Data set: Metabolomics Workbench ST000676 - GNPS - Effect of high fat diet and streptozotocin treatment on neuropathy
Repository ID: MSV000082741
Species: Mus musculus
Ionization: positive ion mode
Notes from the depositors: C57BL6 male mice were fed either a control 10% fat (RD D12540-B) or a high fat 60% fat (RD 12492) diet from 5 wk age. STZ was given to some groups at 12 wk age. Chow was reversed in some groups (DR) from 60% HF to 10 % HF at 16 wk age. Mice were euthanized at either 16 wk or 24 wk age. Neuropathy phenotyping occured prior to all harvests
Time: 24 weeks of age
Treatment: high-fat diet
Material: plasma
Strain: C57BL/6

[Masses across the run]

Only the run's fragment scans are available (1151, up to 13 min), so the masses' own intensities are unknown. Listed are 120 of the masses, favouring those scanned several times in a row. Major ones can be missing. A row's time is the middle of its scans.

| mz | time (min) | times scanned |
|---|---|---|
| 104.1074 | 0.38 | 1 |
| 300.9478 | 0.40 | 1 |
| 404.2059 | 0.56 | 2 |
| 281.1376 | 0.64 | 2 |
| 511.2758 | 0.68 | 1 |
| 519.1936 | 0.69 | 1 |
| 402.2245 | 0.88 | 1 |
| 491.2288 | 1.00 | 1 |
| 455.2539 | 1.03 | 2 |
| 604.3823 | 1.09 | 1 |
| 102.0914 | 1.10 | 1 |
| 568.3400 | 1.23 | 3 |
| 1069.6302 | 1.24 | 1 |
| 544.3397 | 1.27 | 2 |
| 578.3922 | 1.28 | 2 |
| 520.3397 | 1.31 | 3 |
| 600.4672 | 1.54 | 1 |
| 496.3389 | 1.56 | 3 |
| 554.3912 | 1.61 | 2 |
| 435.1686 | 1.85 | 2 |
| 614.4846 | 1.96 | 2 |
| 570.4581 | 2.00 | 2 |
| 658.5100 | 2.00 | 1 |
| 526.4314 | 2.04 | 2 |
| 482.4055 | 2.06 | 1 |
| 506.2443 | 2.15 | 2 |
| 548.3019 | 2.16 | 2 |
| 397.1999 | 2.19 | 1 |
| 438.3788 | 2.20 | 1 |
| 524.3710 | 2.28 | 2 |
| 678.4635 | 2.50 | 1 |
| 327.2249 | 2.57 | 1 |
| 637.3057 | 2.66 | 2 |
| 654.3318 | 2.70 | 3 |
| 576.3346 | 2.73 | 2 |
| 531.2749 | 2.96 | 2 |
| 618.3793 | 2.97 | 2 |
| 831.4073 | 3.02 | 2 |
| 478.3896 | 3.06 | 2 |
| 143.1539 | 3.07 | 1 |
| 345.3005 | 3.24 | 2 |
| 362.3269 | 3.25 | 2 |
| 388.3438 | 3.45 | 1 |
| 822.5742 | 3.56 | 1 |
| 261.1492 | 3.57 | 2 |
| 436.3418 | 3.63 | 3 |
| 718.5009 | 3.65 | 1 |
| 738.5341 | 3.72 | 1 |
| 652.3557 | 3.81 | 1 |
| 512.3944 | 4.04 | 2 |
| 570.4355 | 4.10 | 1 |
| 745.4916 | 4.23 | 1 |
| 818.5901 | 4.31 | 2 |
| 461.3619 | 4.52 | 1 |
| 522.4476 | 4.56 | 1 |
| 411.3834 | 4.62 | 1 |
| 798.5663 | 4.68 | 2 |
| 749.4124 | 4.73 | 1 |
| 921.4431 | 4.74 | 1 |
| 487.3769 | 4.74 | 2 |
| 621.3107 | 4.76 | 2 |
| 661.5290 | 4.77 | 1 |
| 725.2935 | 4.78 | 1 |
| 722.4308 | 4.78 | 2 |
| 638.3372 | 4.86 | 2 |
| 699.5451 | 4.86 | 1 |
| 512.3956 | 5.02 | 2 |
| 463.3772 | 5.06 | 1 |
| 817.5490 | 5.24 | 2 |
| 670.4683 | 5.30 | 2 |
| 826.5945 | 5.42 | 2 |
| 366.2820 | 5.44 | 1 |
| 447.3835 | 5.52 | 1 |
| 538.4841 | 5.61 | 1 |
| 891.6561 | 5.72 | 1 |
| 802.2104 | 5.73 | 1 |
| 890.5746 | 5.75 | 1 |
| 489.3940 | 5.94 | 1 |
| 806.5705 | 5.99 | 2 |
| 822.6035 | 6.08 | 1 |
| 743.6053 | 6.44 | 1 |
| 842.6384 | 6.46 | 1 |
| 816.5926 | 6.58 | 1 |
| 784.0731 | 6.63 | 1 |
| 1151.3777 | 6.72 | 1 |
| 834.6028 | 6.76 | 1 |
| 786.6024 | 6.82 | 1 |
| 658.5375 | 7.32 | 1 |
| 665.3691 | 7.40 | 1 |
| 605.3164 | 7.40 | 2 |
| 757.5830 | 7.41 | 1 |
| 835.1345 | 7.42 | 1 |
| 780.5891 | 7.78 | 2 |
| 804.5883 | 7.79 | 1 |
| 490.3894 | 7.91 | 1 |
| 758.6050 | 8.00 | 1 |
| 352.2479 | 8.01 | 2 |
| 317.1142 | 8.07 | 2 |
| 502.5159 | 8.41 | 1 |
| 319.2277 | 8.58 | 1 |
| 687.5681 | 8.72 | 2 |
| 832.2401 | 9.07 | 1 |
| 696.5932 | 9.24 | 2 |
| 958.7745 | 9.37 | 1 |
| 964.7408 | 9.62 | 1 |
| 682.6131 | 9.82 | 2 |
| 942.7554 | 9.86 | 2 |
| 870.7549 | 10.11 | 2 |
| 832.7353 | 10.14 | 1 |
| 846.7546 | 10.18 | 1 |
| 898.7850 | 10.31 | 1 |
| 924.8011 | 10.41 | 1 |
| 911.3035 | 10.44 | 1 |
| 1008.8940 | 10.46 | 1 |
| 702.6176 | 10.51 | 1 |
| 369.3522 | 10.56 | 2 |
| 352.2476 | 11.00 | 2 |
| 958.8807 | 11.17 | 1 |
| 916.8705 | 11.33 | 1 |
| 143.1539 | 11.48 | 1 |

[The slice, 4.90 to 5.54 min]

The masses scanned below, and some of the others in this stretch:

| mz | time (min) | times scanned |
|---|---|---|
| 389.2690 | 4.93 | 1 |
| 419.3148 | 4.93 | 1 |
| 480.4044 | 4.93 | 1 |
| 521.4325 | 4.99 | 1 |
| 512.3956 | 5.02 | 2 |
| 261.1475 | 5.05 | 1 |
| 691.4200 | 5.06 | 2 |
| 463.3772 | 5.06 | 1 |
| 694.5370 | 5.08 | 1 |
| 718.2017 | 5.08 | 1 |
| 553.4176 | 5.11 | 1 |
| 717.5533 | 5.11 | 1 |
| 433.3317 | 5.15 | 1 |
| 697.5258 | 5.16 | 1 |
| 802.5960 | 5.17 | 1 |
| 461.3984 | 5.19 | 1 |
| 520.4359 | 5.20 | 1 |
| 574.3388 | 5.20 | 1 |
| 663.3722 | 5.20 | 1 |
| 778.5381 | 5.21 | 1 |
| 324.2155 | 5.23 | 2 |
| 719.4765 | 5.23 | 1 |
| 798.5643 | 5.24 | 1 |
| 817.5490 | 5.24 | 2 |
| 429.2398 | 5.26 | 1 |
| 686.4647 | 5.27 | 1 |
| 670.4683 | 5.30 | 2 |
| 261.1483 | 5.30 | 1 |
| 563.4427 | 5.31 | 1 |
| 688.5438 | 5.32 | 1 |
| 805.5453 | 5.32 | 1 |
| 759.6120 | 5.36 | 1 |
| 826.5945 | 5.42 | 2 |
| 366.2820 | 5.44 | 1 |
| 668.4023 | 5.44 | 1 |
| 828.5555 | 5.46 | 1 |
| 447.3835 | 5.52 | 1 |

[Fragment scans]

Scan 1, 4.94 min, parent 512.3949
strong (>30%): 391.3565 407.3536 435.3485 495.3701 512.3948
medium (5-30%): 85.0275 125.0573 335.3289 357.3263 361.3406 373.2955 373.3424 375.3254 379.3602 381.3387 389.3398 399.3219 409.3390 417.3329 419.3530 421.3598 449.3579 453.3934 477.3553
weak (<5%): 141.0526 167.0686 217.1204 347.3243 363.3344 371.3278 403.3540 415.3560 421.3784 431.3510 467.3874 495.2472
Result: Ion C29H54NO6+, likely [M+NH4]+ of C29H50O6; structure open.
Peaks: 512.3948 = precursor; 495.3701 = C29H51O6+; 477.3553 = C29H49O5+; 453.3934 = C28H53O4+; 435.3485 = C27H47O4+; 431.3510 = C28H47O3+; 419.3530 = C27H47O3+; 417.3329 = C27H45O3+; 407.3536 = C26H47O3+; 403.3540 = C27H47O2+; 391.3565 = C26H47O2+; 389.3398 = C26H45O2+; 375.3254 = C25H43O2+; 373.2955 = C21H41O5+; 335.3289 = C23H43O+; 217.1204 = C14H17O2+; 85.0275 = C4H5O2+

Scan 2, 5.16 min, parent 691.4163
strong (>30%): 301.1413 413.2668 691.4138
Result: Ion formula probably C40H60NaO8+. This scan alone may not settle the call.

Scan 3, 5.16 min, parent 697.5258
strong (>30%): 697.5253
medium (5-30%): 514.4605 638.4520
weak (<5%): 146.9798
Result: Lipid SM 32:1;O2 (C37H75N2O6P, [M+Na]+); chains and positions are not fixed.
Peaks: 697.5253 = precursor; 638.4520 = C34H66NNaO6P+

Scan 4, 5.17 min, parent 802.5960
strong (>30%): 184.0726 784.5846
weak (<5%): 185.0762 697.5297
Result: Probably PC 36:2;O, C44H84NO9P, as [M+H]+. This scan alone may not settle the call.
Peaks: 784.5846 = C44H83NO8P+; 184.0726 = C5H15NO4P+

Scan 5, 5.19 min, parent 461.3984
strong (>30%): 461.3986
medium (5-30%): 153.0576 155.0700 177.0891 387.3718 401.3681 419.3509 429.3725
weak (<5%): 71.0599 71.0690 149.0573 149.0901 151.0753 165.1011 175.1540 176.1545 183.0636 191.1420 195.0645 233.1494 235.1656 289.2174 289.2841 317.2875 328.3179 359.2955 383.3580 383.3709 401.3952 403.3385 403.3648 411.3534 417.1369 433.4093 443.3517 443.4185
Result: Ion C30H53O3+, likely [M+H]+ of C30H52O3; structure open.
Peaks: 461.3986 = precursor; 429.3725 = C29H49O2+; 419.3509 = C27H47O3+; 359.2955 = C24H39O2+; 289.2174 = C19H29O2+; 191.1420 = C13H19O+; 155.0700 = C8H11O3+; 151.0753 = C9H11O2+
Possible structures for C30H52O3 [M+H]+ (probability): Schleicherastatin 1, CCC(CC(O)C(C)C1CCC2C3C(OC)C=C4CC(O)CCC4(C)C3CCC12C)C(C)C, p=0.22; COC1CCC(C)C2CCC3(C)C(C(C)CCCC(C)C)CCC3C2C=CCCOC(=O)C1, p=0.08; COC1(OC)CCC2(C)C(C1)C(=O)CC1C2CCC2(C)C(C(C)CCC(C)C(C)C)CCC12, p=0.06; methyl 4-docosoxybenzoate, CCCCCCCCCCCCCCCCCCCCCCOc1ccc(C(=O)OC)cc1, p=0.03; something else, p=0.61

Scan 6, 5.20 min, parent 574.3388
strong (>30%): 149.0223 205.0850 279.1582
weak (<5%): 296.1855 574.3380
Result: Ion formula probably C32H48NO8+. This ion alone may not settle the call.
Peaks: 574.3380 = precursor; 279.1582 = C16H23O4+; 205.0850 = C12H13O3+; 149.0223 = C8H5O3+

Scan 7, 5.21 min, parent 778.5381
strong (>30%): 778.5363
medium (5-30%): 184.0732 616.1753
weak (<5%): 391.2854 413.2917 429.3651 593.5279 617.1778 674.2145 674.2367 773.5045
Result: phosphatidylcholine; PC 36:6; C44H76NO8P; [M+H]+.
Peaks: 778.5363 = precursor; 391.2854 = C24H39O4+; 184.0732 = C5H15NO4P+

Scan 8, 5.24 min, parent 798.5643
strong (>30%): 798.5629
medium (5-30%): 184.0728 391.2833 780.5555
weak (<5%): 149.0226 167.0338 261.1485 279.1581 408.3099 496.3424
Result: Ion C44H81NO9P+, likely [M+H]+ of C44H80NO9P; structure open.
Peaks: 798.5629 = precursor; 780.5555 = C44H79NO8P+; 391.2833 = C24H39O4+; 184.0728 = C5H15NO4P+; 149.0226 = C8H5O3+

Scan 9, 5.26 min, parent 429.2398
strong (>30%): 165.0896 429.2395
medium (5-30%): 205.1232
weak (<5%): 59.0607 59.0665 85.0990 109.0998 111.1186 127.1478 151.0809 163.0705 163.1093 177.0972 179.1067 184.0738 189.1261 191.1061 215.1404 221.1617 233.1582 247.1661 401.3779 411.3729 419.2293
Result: Ion C24H38KO4+, likely [M+K]+ of C24H38O4; structure open. Class: Benzene and substituted derivatives. This ion alone may not settle the call.
Peaks: 429.2395 = precursor; 205.1232 = C13H17O2+; 189.1261 = C13H17O+; 165.0896 = C10H13O2+; 127.1478 = C9H19+; 109.0998 = C8H13+

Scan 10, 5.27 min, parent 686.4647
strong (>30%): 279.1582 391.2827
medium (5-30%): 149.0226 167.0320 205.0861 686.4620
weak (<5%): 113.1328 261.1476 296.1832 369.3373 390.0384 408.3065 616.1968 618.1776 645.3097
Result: Ion formula probably C40H64NO8+. This ion alone may not settle the call.
Peaks: 686.4620 = precursor; 391.2827 = C24H39O4+; 279.1582 = C16H23O4+; 205.0861 = C12H13O3+; 149.0226 = C8H5O3+

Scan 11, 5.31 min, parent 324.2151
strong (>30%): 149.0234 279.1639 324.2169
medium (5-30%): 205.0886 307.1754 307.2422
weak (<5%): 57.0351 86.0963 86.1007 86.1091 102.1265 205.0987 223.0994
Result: Ion formula probably C18H30NO4+. This scan alone may not settle the call.

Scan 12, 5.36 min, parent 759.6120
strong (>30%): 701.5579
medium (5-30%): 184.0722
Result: Ion formula probably C44H85N2NaO4P+. This scan alone may not settle the call.
Peaks: 701.5579 = C42H79NaO4P+

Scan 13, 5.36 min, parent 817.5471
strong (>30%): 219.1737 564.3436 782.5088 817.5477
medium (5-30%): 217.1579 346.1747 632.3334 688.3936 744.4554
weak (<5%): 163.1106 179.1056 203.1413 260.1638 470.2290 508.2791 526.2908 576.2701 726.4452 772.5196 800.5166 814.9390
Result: Ion C48H73N4O7+, likely [M+NH4]+ of C48H69N3O7; structure open. Class: Benzene and substituted derivatives.
Peaks: 817.5477 = precursor; 782.5088 = C48H68N3O6+; 744.4554 = C44H62N3O7+; 688.3936 = C40H54N3O7+; 632.3334 = C36H46N3O7+; 564.3436 = C33H46N3O5+; 346.1747 = C18H24N3O4+; 260.1638 = C16H22NO2+; 219.1737 = C15H23O+; 217.1579 = C15H21O+
Possible structures for C48H69N3O7 [M+NH4]+ (probability): CC(C)(C)c1cc(Cn2c(=O)n(Cc3cc(C(C)(C)C)c(O)c(C(C)(C)C)c3)c(=O)n(C(O)c3cc(C(C)(C)C)c(O)c(C(C)(C)C)c3)c2=O)cc(C(C)(C)C)c1O (in silico), p=0.12; CC(C)(C)c1cc(Cn2c(=O)n(Cc3cc(C(C)(C)C)c(O)c(C(C)(C)C)c3)c(=O)n(Cc3cc(C(C)(C)C)c(O)c(C(C)(C)CO)c3)c2=O)cc(C(C)(C)C)c1O (in silico), p=0.04; something else, p=0.84

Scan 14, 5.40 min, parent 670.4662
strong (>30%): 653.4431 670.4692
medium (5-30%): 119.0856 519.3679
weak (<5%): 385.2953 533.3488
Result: Ion C40H64NO7+, likely [M+NH4]+ of C40H60O7; structure open.
Peaks: 670.4692 = precursor; 653.4431 = C40H61O7+; 519.3679 = C31H51O6+; 119.0856 = C9H11+

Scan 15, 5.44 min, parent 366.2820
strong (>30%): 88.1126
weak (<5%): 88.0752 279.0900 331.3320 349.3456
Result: Low-mass fragments fit 88.1126 C5H14N+. Ranked ion formulas (unconfirmed): C22H40NOS+ 0.83. The first would be C22H39NOS as [M+H]+.

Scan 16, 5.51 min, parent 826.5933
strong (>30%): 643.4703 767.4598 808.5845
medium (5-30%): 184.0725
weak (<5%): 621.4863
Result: A weak lead: PC 38:4;O, C46H84NO9P, [M+H]+. This scan alone may not settle the call.
Peaks: 808.5845 = C46H83NO8P+; 643.4703 = C36H68O7P+; 184.0725 = C5H15NO4P+

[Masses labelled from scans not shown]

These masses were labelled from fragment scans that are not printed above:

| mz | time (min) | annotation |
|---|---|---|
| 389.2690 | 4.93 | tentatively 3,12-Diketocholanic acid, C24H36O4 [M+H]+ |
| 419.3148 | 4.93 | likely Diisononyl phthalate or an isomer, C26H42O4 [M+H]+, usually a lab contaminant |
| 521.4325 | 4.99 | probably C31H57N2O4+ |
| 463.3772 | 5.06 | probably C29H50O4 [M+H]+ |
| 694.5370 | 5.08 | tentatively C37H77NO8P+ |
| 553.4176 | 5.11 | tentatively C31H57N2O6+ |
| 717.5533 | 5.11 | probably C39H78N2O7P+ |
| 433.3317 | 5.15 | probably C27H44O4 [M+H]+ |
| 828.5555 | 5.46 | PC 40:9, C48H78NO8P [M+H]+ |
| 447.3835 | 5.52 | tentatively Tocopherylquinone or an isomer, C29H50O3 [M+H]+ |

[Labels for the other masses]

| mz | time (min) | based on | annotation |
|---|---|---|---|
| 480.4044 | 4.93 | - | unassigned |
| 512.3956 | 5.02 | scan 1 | probably C29H50O6 [M+NH4]+ |
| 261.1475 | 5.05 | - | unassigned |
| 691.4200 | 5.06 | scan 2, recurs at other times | tentatively C40H60NaO8+ (perhaps background, or a peak's tail) |
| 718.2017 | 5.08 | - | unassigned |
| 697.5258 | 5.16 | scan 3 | SM 32:1;O2, C37H75N2O6P [M+Na]+ |
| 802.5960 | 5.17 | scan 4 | likely PC 36:2;O, C44H84NO9P [M+H]+ |
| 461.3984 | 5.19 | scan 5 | probably C30H52O3 [M+H]+ |
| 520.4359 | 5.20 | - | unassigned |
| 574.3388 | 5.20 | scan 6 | tentatively C32H48NO8+ |
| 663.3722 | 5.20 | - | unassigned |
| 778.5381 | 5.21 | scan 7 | PC 36:6, C44H76NO8P [M+H]+ |
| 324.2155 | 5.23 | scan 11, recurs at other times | tentatively C18H30NO4+ (perhaps background, or a peak's tail) |
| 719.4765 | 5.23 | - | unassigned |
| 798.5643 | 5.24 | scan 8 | probably C44H80NO9P [M+H]+ |
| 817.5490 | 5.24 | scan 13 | probably C48H69N3O7 [M+NH4]+ |
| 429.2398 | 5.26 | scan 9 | probably C24H38O4 [M+K]+ |
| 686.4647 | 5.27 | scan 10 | tentatively C40H64NO8+ |
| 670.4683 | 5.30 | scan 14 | probably C40H60O7 [M+NH4]+ |
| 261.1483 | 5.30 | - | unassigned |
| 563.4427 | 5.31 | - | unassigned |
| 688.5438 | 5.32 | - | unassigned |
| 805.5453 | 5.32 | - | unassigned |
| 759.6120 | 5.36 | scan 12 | tentatively C44H85N2NaO4P+ |
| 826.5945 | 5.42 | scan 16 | tentatively PC 38:4;O, C46H84NO9P [M+H]+ |
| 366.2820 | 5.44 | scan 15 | unassigned |
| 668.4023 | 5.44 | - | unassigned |